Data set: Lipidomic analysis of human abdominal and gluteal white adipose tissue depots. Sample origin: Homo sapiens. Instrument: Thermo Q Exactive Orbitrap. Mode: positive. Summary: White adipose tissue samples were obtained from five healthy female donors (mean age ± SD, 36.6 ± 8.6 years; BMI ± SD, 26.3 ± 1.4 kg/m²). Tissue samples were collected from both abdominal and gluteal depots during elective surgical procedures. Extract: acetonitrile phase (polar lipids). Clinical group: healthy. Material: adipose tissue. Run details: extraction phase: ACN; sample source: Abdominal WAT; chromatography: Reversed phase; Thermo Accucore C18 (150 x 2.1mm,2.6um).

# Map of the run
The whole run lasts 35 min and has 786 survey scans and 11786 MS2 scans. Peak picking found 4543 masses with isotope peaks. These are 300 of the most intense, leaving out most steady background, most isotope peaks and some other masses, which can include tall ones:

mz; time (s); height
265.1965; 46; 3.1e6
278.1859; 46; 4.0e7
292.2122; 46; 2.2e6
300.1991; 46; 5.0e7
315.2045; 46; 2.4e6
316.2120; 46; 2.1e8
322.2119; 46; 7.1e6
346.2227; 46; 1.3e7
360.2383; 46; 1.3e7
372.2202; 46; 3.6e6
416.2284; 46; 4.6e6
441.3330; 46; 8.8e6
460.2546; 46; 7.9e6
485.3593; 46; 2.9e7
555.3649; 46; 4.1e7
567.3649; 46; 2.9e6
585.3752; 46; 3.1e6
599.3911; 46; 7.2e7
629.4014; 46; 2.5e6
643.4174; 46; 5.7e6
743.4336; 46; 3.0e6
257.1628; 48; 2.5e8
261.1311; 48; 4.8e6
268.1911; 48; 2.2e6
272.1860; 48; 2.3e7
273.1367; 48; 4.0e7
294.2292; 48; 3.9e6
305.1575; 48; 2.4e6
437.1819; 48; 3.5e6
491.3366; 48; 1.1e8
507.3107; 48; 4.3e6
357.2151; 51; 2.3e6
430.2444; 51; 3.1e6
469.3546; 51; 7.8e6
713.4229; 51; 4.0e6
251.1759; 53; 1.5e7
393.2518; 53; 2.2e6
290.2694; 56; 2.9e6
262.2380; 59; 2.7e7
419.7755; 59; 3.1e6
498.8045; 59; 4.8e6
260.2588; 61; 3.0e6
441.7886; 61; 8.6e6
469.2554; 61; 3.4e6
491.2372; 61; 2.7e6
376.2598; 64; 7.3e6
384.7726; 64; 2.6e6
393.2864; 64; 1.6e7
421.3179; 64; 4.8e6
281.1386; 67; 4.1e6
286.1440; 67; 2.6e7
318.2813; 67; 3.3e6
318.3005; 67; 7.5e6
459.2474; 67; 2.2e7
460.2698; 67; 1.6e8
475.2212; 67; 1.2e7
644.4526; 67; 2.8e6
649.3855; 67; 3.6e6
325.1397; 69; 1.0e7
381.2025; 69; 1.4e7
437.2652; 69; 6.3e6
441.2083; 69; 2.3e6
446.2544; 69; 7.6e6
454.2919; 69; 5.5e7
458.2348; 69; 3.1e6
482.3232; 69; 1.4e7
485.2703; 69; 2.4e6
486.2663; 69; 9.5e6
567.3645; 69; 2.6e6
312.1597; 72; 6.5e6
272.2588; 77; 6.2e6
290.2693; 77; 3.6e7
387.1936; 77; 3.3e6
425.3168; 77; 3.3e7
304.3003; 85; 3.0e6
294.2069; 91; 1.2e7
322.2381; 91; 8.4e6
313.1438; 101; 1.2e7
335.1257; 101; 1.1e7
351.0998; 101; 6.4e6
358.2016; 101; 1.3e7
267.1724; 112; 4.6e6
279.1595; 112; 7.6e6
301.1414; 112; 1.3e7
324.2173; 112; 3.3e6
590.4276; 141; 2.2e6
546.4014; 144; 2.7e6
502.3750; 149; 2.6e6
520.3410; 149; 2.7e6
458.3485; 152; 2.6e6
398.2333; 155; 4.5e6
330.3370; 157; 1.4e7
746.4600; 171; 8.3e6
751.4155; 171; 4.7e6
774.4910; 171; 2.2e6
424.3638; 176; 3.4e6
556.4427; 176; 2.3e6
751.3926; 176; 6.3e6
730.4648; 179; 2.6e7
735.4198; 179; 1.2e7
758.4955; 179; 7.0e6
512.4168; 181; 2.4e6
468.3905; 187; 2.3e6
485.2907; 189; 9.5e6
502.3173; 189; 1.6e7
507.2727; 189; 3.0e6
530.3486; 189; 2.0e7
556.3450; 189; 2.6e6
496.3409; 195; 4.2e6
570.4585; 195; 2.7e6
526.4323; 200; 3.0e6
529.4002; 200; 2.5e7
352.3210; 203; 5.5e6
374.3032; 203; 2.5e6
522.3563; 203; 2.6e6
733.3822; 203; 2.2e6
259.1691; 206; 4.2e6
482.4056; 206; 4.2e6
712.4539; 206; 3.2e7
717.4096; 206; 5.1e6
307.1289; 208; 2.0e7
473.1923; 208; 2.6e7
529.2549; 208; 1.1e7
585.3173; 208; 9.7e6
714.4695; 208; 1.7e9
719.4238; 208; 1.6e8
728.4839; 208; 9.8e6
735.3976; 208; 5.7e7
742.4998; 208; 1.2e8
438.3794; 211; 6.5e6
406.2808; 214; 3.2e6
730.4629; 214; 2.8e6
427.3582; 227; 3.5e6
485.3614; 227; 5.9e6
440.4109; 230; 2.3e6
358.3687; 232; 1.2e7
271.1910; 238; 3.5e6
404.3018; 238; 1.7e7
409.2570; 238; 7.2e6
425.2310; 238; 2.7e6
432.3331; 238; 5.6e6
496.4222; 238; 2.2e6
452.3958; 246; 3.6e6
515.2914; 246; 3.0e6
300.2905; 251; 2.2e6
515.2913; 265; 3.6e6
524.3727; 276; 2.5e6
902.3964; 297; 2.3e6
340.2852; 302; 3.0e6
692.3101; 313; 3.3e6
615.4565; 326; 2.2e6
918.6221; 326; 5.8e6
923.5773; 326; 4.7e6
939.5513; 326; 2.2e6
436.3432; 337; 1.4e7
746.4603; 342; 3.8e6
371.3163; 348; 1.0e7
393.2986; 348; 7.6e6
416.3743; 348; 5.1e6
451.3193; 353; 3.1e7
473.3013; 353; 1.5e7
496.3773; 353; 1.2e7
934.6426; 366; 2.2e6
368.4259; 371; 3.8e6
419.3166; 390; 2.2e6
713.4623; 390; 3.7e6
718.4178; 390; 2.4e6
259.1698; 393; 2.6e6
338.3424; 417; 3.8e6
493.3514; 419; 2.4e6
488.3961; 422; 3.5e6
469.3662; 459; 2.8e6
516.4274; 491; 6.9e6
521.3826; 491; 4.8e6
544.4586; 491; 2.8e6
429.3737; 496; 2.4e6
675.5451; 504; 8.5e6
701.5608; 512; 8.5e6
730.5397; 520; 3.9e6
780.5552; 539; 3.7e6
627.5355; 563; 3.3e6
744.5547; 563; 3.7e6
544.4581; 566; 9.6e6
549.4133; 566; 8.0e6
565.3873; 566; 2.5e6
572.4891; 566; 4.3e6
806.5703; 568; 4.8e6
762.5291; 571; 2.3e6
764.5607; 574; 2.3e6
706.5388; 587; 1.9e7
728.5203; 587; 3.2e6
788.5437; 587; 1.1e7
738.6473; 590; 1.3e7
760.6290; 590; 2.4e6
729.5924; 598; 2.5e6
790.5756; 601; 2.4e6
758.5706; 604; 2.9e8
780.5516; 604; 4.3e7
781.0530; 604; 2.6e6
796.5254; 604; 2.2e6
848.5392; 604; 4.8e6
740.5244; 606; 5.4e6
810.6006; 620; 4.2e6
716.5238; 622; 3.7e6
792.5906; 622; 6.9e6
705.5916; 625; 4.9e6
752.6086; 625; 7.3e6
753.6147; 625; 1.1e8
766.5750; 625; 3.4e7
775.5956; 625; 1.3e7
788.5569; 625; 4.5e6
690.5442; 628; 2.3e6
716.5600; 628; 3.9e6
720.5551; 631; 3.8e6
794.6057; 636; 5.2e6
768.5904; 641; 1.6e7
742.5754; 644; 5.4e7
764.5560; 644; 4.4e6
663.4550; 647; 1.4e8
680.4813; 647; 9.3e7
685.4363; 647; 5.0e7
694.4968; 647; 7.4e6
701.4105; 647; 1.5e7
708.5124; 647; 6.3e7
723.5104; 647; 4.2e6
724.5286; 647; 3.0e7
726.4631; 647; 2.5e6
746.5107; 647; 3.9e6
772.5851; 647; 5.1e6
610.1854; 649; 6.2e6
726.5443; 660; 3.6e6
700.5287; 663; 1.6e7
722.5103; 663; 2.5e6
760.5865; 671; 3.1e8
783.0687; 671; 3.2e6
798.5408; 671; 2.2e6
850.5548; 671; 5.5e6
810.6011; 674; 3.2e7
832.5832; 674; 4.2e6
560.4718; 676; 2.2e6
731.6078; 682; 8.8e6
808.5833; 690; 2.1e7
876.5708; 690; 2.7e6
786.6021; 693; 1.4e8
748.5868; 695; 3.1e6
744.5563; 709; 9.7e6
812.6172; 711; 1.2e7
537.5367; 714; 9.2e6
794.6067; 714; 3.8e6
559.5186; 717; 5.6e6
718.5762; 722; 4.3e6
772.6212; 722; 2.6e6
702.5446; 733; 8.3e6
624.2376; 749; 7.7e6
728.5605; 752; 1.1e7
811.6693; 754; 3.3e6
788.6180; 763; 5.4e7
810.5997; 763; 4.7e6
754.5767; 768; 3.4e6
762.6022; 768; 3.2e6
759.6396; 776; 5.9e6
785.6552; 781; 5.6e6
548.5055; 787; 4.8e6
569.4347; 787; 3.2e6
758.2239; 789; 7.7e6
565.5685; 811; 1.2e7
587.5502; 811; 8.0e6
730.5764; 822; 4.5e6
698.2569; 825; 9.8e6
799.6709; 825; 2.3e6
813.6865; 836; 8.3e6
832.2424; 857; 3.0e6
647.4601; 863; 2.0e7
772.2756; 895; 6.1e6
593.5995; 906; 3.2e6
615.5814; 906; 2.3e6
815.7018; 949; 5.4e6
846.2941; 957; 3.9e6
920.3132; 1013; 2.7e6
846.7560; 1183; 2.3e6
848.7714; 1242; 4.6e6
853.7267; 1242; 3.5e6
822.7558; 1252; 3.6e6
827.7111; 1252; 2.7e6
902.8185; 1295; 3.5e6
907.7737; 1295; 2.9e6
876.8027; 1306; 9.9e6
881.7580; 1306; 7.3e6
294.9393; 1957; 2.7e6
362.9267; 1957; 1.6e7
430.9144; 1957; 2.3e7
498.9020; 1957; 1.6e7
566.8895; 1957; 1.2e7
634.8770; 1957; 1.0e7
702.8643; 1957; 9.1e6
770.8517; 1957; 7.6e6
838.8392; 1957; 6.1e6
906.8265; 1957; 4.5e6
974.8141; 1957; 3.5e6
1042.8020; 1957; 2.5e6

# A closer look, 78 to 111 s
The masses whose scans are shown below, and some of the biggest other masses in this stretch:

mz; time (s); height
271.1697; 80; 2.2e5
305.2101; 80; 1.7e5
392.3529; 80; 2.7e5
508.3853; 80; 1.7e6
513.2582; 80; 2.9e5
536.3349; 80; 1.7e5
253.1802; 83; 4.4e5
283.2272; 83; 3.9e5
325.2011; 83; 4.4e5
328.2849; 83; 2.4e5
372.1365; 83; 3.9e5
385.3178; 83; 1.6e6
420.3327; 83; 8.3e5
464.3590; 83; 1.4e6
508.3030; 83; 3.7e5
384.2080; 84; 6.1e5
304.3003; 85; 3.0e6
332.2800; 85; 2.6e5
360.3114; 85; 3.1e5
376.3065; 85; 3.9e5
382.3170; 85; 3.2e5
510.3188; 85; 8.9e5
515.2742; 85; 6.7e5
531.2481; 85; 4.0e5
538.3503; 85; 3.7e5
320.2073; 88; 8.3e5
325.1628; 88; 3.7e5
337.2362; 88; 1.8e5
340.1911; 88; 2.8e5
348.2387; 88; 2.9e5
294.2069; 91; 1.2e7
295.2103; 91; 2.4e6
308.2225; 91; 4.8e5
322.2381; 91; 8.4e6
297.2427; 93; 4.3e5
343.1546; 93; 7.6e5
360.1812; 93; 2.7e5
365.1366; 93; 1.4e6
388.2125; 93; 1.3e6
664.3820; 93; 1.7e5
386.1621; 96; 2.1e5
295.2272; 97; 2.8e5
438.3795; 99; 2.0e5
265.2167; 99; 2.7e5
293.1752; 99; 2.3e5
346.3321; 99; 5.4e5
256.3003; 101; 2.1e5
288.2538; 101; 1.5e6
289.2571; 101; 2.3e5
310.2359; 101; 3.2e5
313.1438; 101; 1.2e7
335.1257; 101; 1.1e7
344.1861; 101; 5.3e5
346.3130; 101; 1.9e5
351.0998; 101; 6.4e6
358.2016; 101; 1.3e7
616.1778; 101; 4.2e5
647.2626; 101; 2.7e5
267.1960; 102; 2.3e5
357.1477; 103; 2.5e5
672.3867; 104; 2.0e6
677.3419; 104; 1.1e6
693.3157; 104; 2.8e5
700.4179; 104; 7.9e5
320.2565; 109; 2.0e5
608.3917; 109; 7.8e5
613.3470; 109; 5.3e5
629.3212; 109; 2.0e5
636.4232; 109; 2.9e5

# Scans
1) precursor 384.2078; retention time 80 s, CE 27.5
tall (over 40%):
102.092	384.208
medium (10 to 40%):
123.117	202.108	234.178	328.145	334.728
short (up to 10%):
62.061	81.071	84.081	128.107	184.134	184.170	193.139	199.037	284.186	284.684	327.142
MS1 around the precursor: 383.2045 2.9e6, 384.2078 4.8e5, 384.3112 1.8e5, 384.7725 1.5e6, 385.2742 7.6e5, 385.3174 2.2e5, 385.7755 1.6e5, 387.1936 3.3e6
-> The ion is C18H32NaO7+. What was isolated is the M+1 isotope of that ion.

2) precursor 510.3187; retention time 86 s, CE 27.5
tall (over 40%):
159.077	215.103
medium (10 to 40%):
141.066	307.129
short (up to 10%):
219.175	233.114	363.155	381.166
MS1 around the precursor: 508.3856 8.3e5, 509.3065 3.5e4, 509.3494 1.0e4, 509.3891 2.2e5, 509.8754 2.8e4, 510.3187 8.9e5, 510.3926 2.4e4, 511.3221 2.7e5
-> C26H44N3O7+; most likely C26H40N2O7 as [M+NH4]+. No structure assigned.
Ranked candidates for C26H40N2O7 [M+NH4]+:
- CCC(=O)OCCNC(=O)C(=O)NCCOC(=O)CCc1cc(C(C)(C)C)c(O)c(C(C)(C)C)c1 (in silico), p=0.15
- none of these, p=0.85
Peaks:
- 141.066 C6H9N2O2+
- 159.077 C6H11N2O3+
- 215.103 C9H15N2O4+
- 219.175 C15H23O+
- 233.114 C9H17N2O5+
- 307.129 C15H19N2O5+
- 381.166 C18H25N2O7+

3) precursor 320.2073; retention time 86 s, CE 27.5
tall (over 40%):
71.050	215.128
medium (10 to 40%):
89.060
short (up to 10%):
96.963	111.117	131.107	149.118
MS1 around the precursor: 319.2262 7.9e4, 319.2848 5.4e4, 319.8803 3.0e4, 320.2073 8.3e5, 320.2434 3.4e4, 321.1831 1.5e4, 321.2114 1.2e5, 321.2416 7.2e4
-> [M+NH4]+ of C15H26O6, probably Tributyrin (C4:0), CCCC(=O)OCC(COC(=O)CCC)OC(=O)CCC.
Ranked candidates for C15H26O6 [M+NH4]+:
- Tributyrin (C4:0), CCCC(=O)OCC(COC(=O)CCC)OC(=O)CCC, p=0.80
- 2,3-bis(2-methylpropanoyloxy)propyl 2-methylpropanoate, CC(C)C(=O)OCC(COC(=O)C(C)C)OC(=O)C(C)C, p=0.04
- none of these, p=0.16
Peaks:
- 71.050 C4H7O+
- 89.060 C4H9O2+
- 111.117 C8H15+
- 215.128 C11H19O4+

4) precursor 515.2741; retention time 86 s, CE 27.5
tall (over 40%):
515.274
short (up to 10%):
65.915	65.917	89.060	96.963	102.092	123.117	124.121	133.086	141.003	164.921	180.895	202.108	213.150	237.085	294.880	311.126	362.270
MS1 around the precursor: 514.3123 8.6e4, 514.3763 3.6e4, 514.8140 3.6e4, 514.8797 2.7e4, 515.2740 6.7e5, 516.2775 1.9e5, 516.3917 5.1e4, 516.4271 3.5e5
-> Comes out with scan 2, and together they fit one molecule, C26H40N2O7, as [M+NH4]+ there and [M+Na]+ here. The ion is then C26H40N2NaO7+.

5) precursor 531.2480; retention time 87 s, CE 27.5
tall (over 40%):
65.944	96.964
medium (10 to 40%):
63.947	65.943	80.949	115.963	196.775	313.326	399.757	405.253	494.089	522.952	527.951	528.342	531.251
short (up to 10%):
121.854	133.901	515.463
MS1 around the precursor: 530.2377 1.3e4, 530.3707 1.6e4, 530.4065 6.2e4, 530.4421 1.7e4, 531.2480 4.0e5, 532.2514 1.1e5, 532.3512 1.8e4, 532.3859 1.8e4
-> Elutes with scan 2, and together they fit one molecule, C26H40N2O7, as [M+NH4]+ there and [M+K]+ here. That would make the ion C26H40KN2O7+.

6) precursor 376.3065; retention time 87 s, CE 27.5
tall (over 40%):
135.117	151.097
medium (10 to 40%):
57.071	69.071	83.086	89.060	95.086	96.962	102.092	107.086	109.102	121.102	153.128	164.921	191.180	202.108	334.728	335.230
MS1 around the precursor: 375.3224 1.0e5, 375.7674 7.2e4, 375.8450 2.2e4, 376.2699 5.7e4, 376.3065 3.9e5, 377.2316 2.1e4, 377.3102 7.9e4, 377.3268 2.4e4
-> Best ion formula, uncertain: C20H42NO5+.
Peaks:
- 57.071 C4H9+
- 69.071 C5H9+
- 83.086 C6H11+
- 95.086 C7H11+
- 107.086 C8H11+
- 109.102 C8H13+
- 121.102 C9H13+
- 135.117 C10H15+
- 151.097 C6H15O4+
- 153.128 C10H17O+
- 191.180 C14H23+
- 202.108 C9H16NO4+

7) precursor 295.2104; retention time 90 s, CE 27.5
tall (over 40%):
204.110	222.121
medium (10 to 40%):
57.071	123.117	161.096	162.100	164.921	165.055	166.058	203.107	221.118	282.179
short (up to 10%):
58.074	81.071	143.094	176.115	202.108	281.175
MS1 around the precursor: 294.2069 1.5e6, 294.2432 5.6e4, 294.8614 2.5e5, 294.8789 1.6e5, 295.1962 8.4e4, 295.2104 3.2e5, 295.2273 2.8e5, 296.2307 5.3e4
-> The ion is C17H28NO3+. What was isolated is the M+1 isotope of that ion. The spectrum may be mixed.

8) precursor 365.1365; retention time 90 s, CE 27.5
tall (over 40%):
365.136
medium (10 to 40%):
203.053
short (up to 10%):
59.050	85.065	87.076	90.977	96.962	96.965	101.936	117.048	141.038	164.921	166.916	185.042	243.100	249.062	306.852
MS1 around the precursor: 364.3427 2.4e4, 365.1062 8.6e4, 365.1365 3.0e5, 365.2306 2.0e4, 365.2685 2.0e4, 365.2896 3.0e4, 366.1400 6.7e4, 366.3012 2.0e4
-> The ion is C20H22NaO5+. Another ion of the same compound would help confirm this.

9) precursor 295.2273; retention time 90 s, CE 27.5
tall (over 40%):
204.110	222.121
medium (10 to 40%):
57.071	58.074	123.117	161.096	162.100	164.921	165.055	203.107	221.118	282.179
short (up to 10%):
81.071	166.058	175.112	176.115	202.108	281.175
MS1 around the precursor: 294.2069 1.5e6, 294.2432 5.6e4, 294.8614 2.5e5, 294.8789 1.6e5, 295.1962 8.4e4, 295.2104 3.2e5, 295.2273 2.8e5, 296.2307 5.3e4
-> The ion is C18H31O3+. A better scan would help confirm this. Some main peaks are unassigned, so the spectrum may be mixed. The spectrum may be mixed.

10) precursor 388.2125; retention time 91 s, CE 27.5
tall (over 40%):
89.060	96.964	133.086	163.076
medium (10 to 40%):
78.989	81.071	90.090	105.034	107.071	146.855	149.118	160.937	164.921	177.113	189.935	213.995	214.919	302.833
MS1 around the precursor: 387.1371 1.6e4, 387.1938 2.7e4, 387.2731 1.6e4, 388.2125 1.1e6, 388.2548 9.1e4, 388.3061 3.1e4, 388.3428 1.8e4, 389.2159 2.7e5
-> Best ion formula, uncertain: C22H30NO5+.
Peaks:
- 81.071 C6H9+
- 105.034 C7H5O+
- 107.071 C4H11O3+
- 149.118 C7H17O3+
- 163.076 C10H11O2+

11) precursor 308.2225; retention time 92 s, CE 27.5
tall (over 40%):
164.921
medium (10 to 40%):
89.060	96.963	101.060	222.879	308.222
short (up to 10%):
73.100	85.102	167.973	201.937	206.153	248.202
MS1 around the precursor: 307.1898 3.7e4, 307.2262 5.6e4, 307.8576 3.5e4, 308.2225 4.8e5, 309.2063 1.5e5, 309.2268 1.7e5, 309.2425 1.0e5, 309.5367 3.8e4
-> Best ion formula, uncertain: C18H30NO3+. Another ion of the same compound would help confirm this. Some main peaks are unassigned, so the spectrum may be mixed.

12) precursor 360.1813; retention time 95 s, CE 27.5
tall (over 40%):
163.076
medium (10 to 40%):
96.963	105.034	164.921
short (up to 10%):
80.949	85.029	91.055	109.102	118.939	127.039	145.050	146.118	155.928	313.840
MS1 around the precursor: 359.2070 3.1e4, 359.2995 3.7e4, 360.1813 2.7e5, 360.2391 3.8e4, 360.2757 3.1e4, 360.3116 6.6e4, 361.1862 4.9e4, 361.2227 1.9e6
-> Appears at about the same time as scan 8, and the two masses fit one molecule, C20H22O5, as [M+Na]+ there and [M+NH4]+ here. That would make the ion C20H26NO5+.
Ranked candidates for C20H22O5 [M+NH4]+:
- Di(propylene glycol) dibenzoate, CC(COCC(C)OC(=O)c1ccccc1)OC(=O)c1ccccc1, p=0.10
- none of these, p=0.90
Peaks:
- 105.034 C7H5O+
- 109.102 C8H13+
- 127.039 C6H7O3+
- 163.076 C10H11O2+

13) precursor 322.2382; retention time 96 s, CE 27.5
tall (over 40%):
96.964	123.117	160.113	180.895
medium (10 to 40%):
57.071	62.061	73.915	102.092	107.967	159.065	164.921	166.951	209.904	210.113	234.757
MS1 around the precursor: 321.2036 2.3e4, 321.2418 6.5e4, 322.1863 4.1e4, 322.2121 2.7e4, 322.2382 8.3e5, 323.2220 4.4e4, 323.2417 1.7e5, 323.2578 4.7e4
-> Best ion formula, uncertain: C19H32NO3+. Some main peaks are unassigned, so the spectrum may be mixed.

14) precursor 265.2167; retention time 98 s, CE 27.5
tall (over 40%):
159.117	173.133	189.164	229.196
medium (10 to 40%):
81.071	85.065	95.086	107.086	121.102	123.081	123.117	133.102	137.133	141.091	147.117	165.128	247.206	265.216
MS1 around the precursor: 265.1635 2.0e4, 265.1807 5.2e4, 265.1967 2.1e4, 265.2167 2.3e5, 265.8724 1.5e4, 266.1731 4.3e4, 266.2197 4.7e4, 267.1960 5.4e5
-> The ion is C17H29O2+.
Peaks:
- 81.071 C6H9+
- 85.065 C5H9O+
- 95.086 C7H11+
- 107.086 C8H11+
- 121.102 C9H13+
- 123.081 C8H11O+
- 123.117 C9H15+
- 133.102 C10H13+
- 137.133 C10H17+
- 141.091 C8H13O2+
- 147.117 C11H15+
- 165.128 C11H17O+
- 189.164 C14H21+ (C3H8O2 lost)
- 229.196 C17H25+ (2 H2O lost)
- 247.206 C17H27O+ (H2O lost)
- 265.216 C17H29O2+ (precursor)

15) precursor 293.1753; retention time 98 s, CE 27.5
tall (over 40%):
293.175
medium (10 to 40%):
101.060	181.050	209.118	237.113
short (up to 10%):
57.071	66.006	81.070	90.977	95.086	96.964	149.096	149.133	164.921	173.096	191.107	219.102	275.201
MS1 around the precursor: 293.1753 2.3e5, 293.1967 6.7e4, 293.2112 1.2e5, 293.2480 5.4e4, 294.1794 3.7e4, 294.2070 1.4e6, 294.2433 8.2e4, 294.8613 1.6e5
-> C17H25O4+; most likely C17H24O4 as [M+H]+. No structure assigned. The spectrum may be mixed.
Peaks:
- 57.071 C4H9+
- 81.070 C6H9+
- 95.086 C7H11+
- 101.060 C5H9O2+
- 149.096 C10H13O+
- 149.133 C11H17+
- 173.096 C12H13O+
- 181.050 C9H9O4+
- 191.107 C12H15O2+
- 209.118 C12H17O3+ (C5H8O lost)
- 219.102 C13H15O3+ (C4H10O lost)
- 237.113 C13H17O4+ (C4H8 lost)
- 293.175 C17H25O4+ (precursor)

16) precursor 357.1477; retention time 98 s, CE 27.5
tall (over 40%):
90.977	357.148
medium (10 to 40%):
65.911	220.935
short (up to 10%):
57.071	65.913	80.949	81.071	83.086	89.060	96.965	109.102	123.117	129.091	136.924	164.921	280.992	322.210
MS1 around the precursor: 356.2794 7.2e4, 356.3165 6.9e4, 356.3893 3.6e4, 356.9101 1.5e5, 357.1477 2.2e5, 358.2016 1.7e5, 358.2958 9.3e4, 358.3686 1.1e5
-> By mass alone: 123.117 C9H15+, 89.060 C4H9O2+, 83.086 C6H11+, 81.071 C6H9+. The spectrum may be mixed.

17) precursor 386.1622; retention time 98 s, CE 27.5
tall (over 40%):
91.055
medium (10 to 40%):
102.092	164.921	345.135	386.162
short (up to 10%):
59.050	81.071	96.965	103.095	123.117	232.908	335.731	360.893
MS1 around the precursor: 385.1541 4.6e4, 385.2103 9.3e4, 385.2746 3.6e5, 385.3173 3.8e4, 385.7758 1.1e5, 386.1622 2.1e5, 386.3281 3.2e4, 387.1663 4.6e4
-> [M+H]+ of C22H19N5O2, probably N#CCCN(Cc1ccccc1)c1ccc(N=Nc2ccc([N+](=O)[O-])cc2)cc1. Likely class: Benzene and substituted derivatives. The spectrum may be mixed.
Ranked candidates for C22H19N5O2 [M+H]+:
- N#CCCN(Cc1ccccc1)c1ccc(N=Nc2ccc([N+](=O)[O-])cc2)cc1, p=0.75
- none of these, p=0.25
Peaks:
- 91.055 C7H7+ benzyl/tropylium
- 345.135 C20H17N4O2+ (C2H3N lost)
- 386.162 C22H20N5O2+ (precursor)

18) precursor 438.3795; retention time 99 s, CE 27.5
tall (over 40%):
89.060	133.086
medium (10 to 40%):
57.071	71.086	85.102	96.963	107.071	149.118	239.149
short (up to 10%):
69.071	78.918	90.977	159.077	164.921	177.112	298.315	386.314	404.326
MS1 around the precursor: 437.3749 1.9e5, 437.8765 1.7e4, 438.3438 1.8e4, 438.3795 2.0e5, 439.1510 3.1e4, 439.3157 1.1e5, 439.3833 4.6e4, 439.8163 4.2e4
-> C23H52NO6+; most likely C23H48O6 as [M+NH4]+. No structure assigned. Likely class: Organooxygen compounds.
Ranked candidates for C23H48O6 [M+NH4]+:
- 2-[2-[2-[2-(2-tridecoxyethoxy)ethoxy]ethoxy]ethoxy]ethanol, CCCCCCCCCCCCCOCCOCCOCCOCCOCCO, p=0.13
- CCCCCCCCCCCC(C)OCCOCCOCCOCCOCCO (in silico), p=0.08
- CCCCCCCC(CCCCC)OCCOCCOCCOCCOCCO, p=0.03
- none of these, p=0.76
Peaks:
- 57.071 C4H9+
- 69.071 C5H9+
- 71.086 C5H11+
- 85.102 C6H13+
- 107.071 C4H11O3+
- 149.118 C7H17O3+
- 239.149 C10H23O6+

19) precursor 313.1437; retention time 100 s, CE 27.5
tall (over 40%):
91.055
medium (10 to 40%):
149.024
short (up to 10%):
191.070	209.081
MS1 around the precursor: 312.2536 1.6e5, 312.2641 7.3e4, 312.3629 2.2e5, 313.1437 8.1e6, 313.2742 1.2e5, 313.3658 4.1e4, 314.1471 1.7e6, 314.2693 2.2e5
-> [M+H]+ of C19H20O4; probably Benzyl butyl phthalate, CCCCOC(=O)c1ccccc1C(=O)OCc1ccccc1 or a near isomer. Likely class: Benzene and substituted derivatives.
Peaks:
- 91.055 C7H7+
- 149.024 C8H5O3+
- 209.081 C11H13O4+

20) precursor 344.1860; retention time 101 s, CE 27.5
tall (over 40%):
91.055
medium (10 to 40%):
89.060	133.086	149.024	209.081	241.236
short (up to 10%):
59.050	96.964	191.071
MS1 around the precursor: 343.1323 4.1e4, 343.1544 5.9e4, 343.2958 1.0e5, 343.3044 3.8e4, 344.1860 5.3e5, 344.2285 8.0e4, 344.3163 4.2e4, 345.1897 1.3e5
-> C20H26NO4+; most likely C20H22O4 as [M+NH4]+. No structure assigned.
Ranked candidates for C20H22O4 [M+NH4]+:
- 3-O-(1-phenylpropyl) 1-O-propyl benzene-1,3-dicarboxylate, CCCOC(=O)c1cccc(C(=O)OC(CC)c2ccccc2)c1, p=0.05
- bis(1-phenylpropyl), CCC(OC(=O)C(=O)OC(CC)c1ccccc1)c1ccccc1, p=0.04
- CCCOC(=O)c1ccccc1C(=O)OC(CC)c1ccccc1 (in silico), p=0.03
- none of these, p=0.88
Peaks:
- 91.055 C7H7+
- 149.024 C8H5O3+
- 191.071 C11H11O3+
- 209.081 C11H13O4+

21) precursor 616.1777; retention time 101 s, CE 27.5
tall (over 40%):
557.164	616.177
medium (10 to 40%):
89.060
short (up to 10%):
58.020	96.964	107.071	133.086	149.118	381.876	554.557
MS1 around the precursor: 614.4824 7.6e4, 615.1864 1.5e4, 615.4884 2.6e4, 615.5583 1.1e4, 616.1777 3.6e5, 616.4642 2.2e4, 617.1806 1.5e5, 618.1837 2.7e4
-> By mass alone: 149.118 C7H17O3+, 133.086 C6H13O3+, 89.060 C4H9O2+.

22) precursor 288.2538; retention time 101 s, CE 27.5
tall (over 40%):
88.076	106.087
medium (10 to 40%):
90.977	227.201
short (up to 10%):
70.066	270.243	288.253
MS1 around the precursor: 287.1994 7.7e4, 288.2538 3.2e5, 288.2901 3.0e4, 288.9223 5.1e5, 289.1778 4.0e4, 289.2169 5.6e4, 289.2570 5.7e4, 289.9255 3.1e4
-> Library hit: Lauryl diethanolamide; C16H33NO3; [M+H]+; CCCCCCCCCCCC(=O)N(CCO)CCO. Chain, branch and double-bond positions are not determined.
Peaks:
- 70.066 C4H8N+
- 88.076 C4H10NO+
- 106.087 C4H12NO2+
- 227.201 C14H27O2+ (C2H7NO lost)
- 270.243 C16H32NO2+ (H2O lost)
- 288.253 C16H34NO3+ (precursor)

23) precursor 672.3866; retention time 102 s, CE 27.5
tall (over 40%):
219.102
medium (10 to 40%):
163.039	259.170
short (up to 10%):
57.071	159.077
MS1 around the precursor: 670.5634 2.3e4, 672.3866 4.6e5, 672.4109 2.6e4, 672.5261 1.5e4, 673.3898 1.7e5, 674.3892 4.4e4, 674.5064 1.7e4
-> Tentative formulas, best first: C36H54N3O9+ 0.43. By mass alone: 159.077 C6H11N2O3+.

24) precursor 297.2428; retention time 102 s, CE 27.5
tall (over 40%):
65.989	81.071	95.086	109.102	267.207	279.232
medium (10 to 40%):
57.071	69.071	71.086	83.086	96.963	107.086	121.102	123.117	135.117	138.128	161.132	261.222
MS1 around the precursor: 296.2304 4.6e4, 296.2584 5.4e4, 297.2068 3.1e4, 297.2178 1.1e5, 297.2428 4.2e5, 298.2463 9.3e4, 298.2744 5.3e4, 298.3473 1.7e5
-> Neutral losses: H2O to 279.232, 2 H2O to 261.222. By mass alone: 135.117 C10H15+, 123.117 C9H15+, 121.102 C9H13+, 109.102 C8H13+, 107.086 C8H11+, 95.086 C7H11+, 83.086 C6H11+, 81.071 C6H9+, 69.071 C5H9+.

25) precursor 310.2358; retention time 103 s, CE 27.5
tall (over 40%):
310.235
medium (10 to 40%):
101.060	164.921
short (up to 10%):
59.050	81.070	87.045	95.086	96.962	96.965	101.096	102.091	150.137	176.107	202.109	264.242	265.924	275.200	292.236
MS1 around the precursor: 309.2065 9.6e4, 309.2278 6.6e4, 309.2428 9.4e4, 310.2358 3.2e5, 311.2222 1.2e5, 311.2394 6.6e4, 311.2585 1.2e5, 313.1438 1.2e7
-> Appears at about the same time as scan 22, and together they fit one molecule, C16H33NO3, as [M+H]+ there and [M+Na]+ here. The ion is then C16H33NNaO3+.

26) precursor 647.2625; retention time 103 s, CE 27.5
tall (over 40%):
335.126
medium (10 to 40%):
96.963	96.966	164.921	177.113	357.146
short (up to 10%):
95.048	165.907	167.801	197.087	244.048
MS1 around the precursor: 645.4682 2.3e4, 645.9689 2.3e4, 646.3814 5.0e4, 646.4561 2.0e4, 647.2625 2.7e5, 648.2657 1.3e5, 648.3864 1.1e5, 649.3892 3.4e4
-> Appears at about the same time as scan 19, and together they fit one molecule, C19H20O4, as [M+H]+ there and [2M+Na]+ here. That would make the ion C38H40NaO8+.
Peaks:
- 95.048 C4H8NaO+
- 335.126 C19H20NaO4+
- 357.146 C22H22NaO3+

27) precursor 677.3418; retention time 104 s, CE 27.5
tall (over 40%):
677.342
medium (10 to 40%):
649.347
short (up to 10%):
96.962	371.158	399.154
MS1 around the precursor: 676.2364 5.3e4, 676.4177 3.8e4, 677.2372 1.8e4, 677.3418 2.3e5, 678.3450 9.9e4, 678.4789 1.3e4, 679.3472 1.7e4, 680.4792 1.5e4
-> Tentative formulas, best first: C36H50N2NaO9+ 0.25; C34H53N4O6S2+ 0.16. Neutral losses: CO to 649.347.

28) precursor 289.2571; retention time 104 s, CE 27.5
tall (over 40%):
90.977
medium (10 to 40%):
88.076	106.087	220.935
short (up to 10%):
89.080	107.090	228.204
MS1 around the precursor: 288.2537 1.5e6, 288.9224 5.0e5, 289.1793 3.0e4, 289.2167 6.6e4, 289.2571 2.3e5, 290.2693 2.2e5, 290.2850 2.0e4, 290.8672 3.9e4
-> The ion is C16H34NO3+. What was isolated is the M+1 isotope of that ion. The spectrum may be mixed.

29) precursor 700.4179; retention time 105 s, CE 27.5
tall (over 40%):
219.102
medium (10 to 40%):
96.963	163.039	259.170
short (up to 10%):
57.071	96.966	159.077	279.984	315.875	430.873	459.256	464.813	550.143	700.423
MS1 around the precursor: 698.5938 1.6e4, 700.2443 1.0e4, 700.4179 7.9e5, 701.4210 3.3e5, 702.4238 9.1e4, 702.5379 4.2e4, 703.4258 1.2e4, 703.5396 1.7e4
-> Tentative formulas, best first: C38H58N3O9+ 0.12. By mass alone: 159.077 C6H11N2O3+.

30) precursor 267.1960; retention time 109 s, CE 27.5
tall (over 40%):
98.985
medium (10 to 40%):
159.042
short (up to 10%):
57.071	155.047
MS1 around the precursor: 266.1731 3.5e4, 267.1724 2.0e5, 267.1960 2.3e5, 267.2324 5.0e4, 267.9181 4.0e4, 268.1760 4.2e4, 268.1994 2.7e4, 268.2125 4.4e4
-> Best ion formula, uncertain: C16H27O3+. A better scan would help confirm this. Some main peaks are unassigned, so the spectrum may be mixed. The spectrum may be mixed.

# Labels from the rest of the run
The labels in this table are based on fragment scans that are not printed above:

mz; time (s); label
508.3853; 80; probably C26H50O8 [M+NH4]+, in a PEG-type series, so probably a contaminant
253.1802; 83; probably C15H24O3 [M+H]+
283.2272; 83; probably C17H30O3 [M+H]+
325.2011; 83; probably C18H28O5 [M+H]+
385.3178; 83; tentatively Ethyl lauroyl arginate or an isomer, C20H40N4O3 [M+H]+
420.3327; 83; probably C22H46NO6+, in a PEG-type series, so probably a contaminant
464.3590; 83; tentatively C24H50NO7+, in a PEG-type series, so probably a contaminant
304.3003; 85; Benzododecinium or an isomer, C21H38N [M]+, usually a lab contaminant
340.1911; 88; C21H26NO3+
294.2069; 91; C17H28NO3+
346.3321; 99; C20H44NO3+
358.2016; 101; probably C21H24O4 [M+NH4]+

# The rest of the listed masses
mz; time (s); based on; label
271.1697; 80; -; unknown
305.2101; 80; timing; probably [M+Na]+ of the molecule that gives 283.2272 (C17H30O3)
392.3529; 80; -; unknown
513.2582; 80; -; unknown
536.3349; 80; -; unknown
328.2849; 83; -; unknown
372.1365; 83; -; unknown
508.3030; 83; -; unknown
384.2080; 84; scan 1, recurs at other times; perhaps an isotope peak of C18H32NaO7+ (perhaps background, or a peak's tail)
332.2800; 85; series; probably an ethoxylated polymer, in a series 44.026 Da apart in neutral mass
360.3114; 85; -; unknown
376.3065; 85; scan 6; tentatively C20H42NO5+, in a PEG-type series, so probably a contaminant
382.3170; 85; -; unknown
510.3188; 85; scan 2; probably C26H40N2O7 [M+NH4]+
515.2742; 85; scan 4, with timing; probably [M+Na]+ of the molecule that gives 510.3188 (C26H40N2O7)
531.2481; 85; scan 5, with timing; probably [M+K]+ of the molecule that gives 510.3188 (C26H40N2O7)
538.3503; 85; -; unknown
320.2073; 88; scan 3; likely Tributyrin (C4:0), C15H26O6 [M+NH4]+
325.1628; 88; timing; probably [M+Na]+ of the molecule that gives 320.2073 (likely Tributyrin (C4:0))
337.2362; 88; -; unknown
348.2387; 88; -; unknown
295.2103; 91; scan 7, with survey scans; probably an isotope peak of 294.2069
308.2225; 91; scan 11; tentatively C18H30NO3+ (the spectrum may be mixed)
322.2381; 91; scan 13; tentatively C19H32NO3+ (the spectrum may be mixed)
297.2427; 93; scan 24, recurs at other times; unknown (perhaps background, or a peak's tail)
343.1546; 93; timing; probably [M+H]+ of the molecule that gives 365.1366 (C20H22O5)
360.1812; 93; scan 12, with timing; probably [M+NH4]+ of the molecule that gives 365.1366 (C20H22O5)
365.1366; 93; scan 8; probably C20H22NaO5+, which with 343.1546 and 360.1812 fits [M+Na]+ of C20H22O5
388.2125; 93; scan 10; tentatively C22H30NO5+
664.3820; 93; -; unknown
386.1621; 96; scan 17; likely N#CCCN(Cc1ccccc1)c1ccc(N=Nc2ccc([N+](=O)[O-])cc2)cc1, C22H19N5O2 [M+H]+ (the spectrum may be mixed), usually a lab contaminant
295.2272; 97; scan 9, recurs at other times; probably C18H31O3+ (the spectrum may be mixed) (perhaps background, or a peak's tail)
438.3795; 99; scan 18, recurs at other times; probably C23H48O6 [M+NH4]+ (perhaps background, or a peak's tail)
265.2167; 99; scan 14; C17H29O2+
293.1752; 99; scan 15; probably C17H24O4 [M+H]+ (the spectrum may be mixed)
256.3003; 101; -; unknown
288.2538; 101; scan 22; putatively Lauryl diethanolamide or an isomer, C16H33NO3 [M+H]+, usually a lab contaminant
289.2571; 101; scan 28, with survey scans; probably an isotope peak of 288.2538
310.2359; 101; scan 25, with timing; probably [M+Na]+ of the molecule that gives 288.2538 (putatively Lauryl diethanolamide or an isomer), usually a lab contaminant
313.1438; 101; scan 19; likely Benzyl butyl phthalate or an isomer, C19H20O4 [M+H]+, usually a lab contaminant
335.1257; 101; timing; probably [M+Na]+ of the molecule that gives 313.1438 (likely Benzyl butyl phthalate or an isomer), usually a lab contaminant
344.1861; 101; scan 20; probably C20H22O4 [M+NH4]+
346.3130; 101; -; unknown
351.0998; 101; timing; probably [M+K]+ of the molecule that gives 313.1438 (likely Benzyl butyl phthalate or an isomer), usually a lab contaminant
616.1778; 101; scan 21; unknown
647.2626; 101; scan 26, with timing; probably [2M+Na]+ of the molecule that gives 313.1438 (likely Benzyl butyl phthalate or an isomer), usually a lab contaminant
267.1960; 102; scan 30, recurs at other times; tentatively C16H27O3+ (the spectrum may be mixed) (perhaps background, or a peak's tail)
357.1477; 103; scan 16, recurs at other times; unknown (perhaps background, or a peak's tail)
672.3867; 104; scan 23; unknown
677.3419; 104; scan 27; unknown
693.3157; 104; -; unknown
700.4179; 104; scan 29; unknown
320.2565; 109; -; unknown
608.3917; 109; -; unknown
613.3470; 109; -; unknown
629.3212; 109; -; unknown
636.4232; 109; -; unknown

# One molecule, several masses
- At 83 s, 2 masses probably come from one molecule, C17H30O3: 283.2272 [M+H]+ and 305.2101 [M+Na]+.
- At 85 s, 3 masses probably come from one molecule, C26H40N2O7: 510.3188 [M+NH4]+, 515.2742 [M+Na]+ and 531.2481 [M+K]+.
- At 88 s, 2 masses probably come from one molecule, likely Tributyrin (C4:0) (C15H26O6): 320.2073 [M+NH4]+ and 325.1628 [M+Na]+.
- At 93 s, 3 masses probably come from one molecule, C20H22O5: 365.1366 [M+Na]+, 343.1546 [M+H]+ and 360.1812 [M+NH4]+.
- At 101 s, 4 masses probably come from one molecule, likely Benzyl butyl phthalate or an isomer (C19H20O4), usually a lab contaminant: 313.1438 [M+H]+, 335.1257 [M+Na]+, 351.0998 [M+K]+ and 647.2626 [2M+Na]+.
- At 101 s, 2 masses probably come from one molecule, putatively Lauryl diethanolamide or an isomer (C16H33NO3), usually a lab contaminant: 288.2538 [M+H]+ and 310.2359 [M+Na]+.